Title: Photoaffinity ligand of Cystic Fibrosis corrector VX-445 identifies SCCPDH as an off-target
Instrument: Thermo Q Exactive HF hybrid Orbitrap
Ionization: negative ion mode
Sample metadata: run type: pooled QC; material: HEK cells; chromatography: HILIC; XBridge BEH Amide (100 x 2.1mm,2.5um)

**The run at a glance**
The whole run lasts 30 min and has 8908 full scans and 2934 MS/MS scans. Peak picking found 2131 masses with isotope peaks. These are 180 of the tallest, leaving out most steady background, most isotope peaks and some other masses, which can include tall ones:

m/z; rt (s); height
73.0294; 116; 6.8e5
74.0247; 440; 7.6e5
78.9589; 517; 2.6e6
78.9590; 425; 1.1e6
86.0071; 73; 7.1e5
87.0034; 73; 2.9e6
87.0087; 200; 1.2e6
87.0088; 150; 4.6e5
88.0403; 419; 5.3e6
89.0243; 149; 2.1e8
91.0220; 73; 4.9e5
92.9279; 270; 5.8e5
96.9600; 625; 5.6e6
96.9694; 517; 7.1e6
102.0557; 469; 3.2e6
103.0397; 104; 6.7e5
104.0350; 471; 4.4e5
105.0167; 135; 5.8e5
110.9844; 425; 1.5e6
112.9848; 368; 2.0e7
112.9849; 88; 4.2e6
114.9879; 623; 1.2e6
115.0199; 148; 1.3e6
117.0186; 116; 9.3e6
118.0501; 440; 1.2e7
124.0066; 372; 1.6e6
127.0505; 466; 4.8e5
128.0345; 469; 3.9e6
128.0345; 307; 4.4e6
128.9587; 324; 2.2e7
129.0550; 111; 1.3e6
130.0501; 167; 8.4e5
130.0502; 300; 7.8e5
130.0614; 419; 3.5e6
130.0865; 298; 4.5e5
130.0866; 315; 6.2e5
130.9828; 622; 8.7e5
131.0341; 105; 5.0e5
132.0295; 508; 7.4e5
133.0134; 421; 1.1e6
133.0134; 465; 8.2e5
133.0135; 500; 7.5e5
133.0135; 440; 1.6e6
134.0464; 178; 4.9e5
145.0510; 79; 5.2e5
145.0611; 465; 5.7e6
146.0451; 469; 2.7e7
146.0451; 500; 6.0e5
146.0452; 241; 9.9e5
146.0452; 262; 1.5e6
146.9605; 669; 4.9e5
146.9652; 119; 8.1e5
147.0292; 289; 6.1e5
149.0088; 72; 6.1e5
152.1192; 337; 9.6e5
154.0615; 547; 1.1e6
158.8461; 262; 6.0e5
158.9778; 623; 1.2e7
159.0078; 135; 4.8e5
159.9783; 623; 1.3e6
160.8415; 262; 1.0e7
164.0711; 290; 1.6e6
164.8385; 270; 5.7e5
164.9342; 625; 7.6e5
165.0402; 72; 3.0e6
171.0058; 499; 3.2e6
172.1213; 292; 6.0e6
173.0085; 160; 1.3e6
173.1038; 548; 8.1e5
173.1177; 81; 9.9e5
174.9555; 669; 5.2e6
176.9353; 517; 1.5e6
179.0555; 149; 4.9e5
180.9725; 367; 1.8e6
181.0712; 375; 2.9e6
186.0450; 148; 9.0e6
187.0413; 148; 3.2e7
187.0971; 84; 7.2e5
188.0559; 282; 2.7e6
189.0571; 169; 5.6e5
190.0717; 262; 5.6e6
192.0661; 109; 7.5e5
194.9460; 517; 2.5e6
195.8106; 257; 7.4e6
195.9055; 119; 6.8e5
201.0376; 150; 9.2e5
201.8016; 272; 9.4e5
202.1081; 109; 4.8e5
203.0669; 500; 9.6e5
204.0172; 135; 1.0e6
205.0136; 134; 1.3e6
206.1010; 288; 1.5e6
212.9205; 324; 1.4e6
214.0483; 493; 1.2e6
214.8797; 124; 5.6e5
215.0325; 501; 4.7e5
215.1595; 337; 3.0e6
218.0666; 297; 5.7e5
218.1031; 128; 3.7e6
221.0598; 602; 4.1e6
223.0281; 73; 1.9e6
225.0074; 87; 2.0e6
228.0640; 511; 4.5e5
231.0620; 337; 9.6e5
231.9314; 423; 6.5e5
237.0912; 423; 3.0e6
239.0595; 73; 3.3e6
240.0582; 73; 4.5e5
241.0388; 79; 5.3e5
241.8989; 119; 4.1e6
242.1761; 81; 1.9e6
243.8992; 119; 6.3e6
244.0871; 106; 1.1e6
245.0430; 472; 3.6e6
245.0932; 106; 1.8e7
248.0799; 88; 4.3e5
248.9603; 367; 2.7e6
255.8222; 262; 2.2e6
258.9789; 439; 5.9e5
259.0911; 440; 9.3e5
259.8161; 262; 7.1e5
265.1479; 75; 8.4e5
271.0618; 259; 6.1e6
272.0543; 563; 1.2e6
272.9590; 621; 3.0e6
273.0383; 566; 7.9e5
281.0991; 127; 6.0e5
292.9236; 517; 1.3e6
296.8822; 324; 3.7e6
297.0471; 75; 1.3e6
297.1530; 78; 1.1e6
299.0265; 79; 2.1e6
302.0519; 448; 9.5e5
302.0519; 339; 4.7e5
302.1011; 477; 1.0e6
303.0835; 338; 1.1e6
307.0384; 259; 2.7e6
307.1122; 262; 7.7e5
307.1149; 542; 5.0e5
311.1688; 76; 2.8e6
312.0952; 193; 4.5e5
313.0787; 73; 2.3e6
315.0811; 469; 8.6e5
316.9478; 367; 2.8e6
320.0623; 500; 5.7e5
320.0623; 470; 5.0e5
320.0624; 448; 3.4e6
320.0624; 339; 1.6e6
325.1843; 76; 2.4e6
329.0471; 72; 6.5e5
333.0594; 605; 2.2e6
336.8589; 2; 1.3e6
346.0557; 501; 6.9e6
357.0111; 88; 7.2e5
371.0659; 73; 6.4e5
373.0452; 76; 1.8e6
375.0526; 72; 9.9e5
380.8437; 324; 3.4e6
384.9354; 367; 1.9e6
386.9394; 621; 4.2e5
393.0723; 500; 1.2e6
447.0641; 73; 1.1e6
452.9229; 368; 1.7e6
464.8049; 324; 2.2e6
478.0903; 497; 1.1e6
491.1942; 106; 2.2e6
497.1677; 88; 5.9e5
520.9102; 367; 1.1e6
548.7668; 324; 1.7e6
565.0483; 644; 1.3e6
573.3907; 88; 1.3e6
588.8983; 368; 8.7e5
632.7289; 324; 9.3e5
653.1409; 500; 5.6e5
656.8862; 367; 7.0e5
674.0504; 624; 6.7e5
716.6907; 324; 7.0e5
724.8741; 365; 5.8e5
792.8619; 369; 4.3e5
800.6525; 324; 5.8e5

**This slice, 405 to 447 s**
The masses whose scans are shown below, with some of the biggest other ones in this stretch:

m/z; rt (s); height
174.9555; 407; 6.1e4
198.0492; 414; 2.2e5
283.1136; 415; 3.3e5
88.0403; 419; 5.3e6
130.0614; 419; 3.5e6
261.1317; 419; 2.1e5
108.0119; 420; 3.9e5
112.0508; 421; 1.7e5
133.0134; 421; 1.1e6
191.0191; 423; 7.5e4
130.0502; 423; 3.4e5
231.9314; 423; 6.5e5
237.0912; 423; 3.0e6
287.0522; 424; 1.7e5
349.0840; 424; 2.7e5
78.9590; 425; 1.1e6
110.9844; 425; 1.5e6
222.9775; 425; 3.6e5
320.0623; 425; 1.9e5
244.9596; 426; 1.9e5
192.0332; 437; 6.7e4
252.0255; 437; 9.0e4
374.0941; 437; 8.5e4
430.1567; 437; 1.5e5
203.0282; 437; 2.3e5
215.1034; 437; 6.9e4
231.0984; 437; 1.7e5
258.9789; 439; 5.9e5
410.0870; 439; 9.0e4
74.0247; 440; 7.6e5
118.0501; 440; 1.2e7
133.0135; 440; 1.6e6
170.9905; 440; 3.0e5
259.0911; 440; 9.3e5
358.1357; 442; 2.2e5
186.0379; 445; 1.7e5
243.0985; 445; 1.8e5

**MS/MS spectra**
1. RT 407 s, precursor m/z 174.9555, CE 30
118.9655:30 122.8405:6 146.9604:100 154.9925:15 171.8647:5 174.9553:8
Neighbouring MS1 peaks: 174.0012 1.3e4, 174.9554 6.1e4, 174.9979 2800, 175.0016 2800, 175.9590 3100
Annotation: Reads as inorganic or metal-containing ion. (p = 0.80)

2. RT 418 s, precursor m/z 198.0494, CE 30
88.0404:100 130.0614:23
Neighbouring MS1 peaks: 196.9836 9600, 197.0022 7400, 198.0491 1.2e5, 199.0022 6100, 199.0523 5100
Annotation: Ion C5H9N3NaO4-, likely [M-H+HCOONa]- of C4H9N3O2; structure open. Another ion of the same compound would help confirm this. (p = 0.92).
Assigned peaks: 130.0614 = C4H8N3O2- (loss of CHNaO2); 88.0404 = C3H6NO2-

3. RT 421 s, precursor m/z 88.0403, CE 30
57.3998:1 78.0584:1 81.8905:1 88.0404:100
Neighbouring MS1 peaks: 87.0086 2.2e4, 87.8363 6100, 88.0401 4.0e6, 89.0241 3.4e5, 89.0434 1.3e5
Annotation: Best ion formula, uncertain: C3H6NO2-. Possibly formed in the source.

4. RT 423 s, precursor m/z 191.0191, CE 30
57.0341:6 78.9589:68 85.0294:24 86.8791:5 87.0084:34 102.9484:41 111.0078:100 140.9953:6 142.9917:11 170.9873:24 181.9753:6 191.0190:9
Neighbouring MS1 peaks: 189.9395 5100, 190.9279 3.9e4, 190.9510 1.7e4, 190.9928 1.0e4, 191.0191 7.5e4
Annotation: Likely Citric acid, O=C(O)CC(O)(CC(=O)O)C(=O)O (C6H8O7, [M-H]-). (p = 0.81) Likely class: Carboxylic acids and derivatives. The spectrum may be mixed.
Assigned peaks: 191.0190 = C6H7O7- precursor; 111.0078 = C5H3O3- (loss of CH4O4); 87.0084 = C3H3O3-; 85.0294 = C4H5O2-; 57.0341 = C3H5O-
Ranked candidates for C6H8O7 [M-H]-: Citric acid, O=C(O)CC(O)(CC(=O)O)C(=O)O 0.81; Isocitric acid, O=C(O)CC(C(=O)O)C(O)C(=O)O 0.03; not listed 0.16

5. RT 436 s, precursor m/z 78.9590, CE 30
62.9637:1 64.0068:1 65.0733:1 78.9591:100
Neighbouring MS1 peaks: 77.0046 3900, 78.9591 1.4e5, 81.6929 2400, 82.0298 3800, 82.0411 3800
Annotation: Best ion formula, uncertain: CClO2-. This scan alone may not settle the call.

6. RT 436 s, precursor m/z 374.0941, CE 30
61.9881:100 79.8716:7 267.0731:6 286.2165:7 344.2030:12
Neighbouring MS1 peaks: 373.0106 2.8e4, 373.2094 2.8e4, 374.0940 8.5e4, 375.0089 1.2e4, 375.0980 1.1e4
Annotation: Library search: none. Candidate ion formulas, none certain: C11H20NO13-, score 0.30.

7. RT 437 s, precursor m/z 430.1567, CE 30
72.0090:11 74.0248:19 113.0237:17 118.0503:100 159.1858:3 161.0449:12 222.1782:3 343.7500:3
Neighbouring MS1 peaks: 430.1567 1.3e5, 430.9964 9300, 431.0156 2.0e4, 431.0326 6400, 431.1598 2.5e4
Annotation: Best ion formula, uncertain: C15H28NO13-. (p = 0.50).
Assigned peaks: 161.0449 = C6H9O5-; 118.0503 = C4H8NO3-; 113.0237 = C5H5O3-; 74.0248 = C2H4NO2-; 72.0090 = C2H2NO2-

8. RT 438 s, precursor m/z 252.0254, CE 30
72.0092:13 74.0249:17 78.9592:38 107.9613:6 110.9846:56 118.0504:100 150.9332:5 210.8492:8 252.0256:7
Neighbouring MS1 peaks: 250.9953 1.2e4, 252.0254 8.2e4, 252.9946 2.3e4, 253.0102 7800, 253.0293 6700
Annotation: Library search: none. Candidate ion formulas, none certain: C7H11NO7P-, score 0.17.

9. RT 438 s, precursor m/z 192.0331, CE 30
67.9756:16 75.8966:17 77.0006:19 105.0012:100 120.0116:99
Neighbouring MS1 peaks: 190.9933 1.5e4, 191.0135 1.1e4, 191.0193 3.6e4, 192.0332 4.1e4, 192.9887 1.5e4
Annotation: Ion C6H10NO4S-, likely [M-H]- of C6H11NO4S; structure open. (p = 0.89).
Assigned peaks: 120.0116 = C3H6NO2S- (loss of C3H4O2); 105.0012 = C3H5O2S- (loss of C3H5NO2)
Ranked candidates for C6H11NO4S [M-H]-: S-(2-Carboxyethyl)-L-cysteine, NC(CSCCC(=O)O)C(=O)O 0.21; CC(=O)C(O)SCC(N)C(=O)O 0.04; not listed 0.75

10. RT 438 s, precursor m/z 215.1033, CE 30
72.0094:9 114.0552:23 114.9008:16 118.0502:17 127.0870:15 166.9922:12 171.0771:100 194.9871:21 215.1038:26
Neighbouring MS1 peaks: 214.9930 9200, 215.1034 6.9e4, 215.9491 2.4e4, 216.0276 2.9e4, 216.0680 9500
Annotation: [M-H]- of C9H16N2O4; probably H-thr-pro-oh, CC(O)C(N)C(=O)N1CCCC1C(=O)O or a near isomer. (p = 0.76). Likely class: Carboxylic acids and derivatives.
Assigned peaks: 215.1038 = C9H15N2O4- precursor; 171.0771 = C7H11N2O3- (loss of C2H4O); 127.0870 = C6H11N2O- (loss of C3H4O3); 118.0502 = C4H8NO3- (loss of C5H7NO); 114.0552 = C5H8NO2-; 72.0094 = C2H2NO2-

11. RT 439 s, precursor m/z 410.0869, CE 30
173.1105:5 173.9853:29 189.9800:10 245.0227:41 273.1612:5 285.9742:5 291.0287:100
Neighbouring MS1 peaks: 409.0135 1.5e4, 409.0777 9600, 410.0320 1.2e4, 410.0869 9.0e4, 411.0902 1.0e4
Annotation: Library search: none. Candidate ion formulas, none certain: C13H20N3O10S-, score 0.34.

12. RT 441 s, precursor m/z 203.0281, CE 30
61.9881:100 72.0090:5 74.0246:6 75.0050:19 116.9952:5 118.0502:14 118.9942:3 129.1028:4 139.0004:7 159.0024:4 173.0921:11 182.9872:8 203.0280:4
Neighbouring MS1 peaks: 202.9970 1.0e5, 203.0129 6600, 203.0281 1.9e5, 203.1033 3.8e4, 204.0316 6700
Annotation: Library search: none. No formula scored well.

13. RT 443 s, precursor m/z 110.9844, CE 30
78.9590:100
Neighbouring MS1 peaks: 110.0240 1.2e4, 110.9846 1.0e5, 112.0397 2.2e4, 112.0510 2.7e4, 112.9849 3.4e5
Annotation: Ion CH4O4P-, likely [M-H]- of CH5O4P; structure open. This scan alone may not settle the call. (p = 0.79).
Assigned peaks: 78.9590 = O3P- (loss of CH4O)
Ranked candidates for CH5O4P [M-H]-: Methyl dihydrogen phosphate, COP(=O)(O)O 0.42; (Hydroxymethyl)phosphonic acid, O=P(O)(O)CO 0.13; not listed 0.45

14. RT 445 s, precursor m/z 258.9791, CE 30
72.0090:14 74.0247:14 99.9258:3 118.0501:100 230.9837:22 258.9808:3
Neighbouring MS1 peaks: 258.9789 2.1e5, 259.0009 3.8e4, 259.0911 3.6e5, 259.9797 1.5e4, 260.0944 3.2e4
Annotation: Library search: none. Candidate ion formulas, none certain: C4H8N2O7PS-, score 0.21. The spectrum may be mixed.

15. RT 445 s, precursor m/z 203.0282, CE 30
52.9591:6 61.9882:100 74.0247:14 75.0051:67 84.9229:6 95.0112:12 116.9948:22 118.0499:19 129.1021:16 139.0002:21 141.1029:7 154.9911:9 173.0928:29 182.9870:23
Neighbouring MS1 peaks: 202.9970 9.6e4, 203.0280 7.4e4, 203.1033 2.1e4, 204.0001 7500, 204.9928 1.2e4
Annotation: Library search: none. No formula scored well. The spectrum may be mixed.

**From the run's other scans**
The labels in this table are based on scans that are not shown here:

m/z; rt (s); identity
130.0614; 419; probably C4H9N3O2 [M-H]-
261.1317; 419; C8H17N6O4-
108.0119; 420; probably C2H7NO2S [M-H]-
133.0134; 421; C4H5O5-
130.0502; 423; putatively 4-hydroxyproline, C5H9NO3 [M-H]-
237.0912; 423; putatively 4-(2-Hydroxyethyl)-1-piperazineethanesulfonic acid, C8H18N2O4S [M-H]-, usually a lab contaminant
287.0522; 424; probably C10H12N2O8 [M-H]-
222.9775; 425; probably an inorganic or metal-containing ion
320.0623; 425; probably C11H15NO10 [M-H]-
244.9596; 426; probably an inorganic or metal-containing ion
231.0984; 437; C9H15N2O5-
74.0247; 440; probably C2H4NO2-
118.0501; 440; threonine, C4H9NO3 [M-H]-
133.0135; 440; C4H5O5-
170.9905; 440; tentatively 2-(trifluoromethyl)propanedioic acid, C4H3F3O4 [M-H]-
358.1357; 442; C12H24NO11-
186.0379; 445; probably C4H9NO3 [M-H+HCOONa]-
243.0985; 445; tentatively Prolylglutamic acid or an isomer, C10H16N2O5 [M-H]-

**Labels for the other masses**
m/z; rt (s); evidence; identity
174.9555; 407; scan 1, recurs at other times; probably an inorganic or metal-containing ion (perhaps background, or a peak's tail)
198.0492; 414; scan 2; probably C4H9N3O2 [M-H+HCOONa]-
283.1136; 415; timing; probably [2M+Na-2H]- of the molecule that gives 198.0492 (C4H9N3O2)
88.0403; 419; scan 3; tentatively C3H6NO2-
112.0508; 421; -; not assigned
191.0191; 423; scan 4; likely Citric acid, C6H8O7 [M-H]- (the spectrum may be mixed)
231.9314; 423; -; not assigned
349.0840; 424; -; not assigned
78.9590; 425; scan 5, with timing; CClO2-, probably an in-source fragment of the molecule that gives 110.9844 (CH5O4P)
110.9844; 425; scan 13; probably CH5O4P [M-H]-
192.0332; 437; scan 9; probably C6H11NO4S [M-H]-
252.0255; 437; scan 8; not assigned
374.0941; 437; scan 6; not assigned
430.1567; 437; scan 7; tentatively C15H28NO13-
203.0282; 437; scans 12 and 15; not assigned
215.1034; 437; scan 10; likely H-thr-pro-oh or an isomer, C9H16N2O4 [M-H]-
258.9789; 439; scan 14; not assigned
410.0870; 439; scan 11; not assigned
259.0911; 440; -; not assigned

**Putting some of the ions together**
- At 414 s, 2 masses probably come from one molecule, C4H9N3O2: 198.0492 [M-H+HCOONa]- and 283.1136 [2M+Na-2H]-.
- At 425 s, 2 masses probably come from one molecule, CH5O4P: 110.9844 [M-H]- and 78.9590 fragment.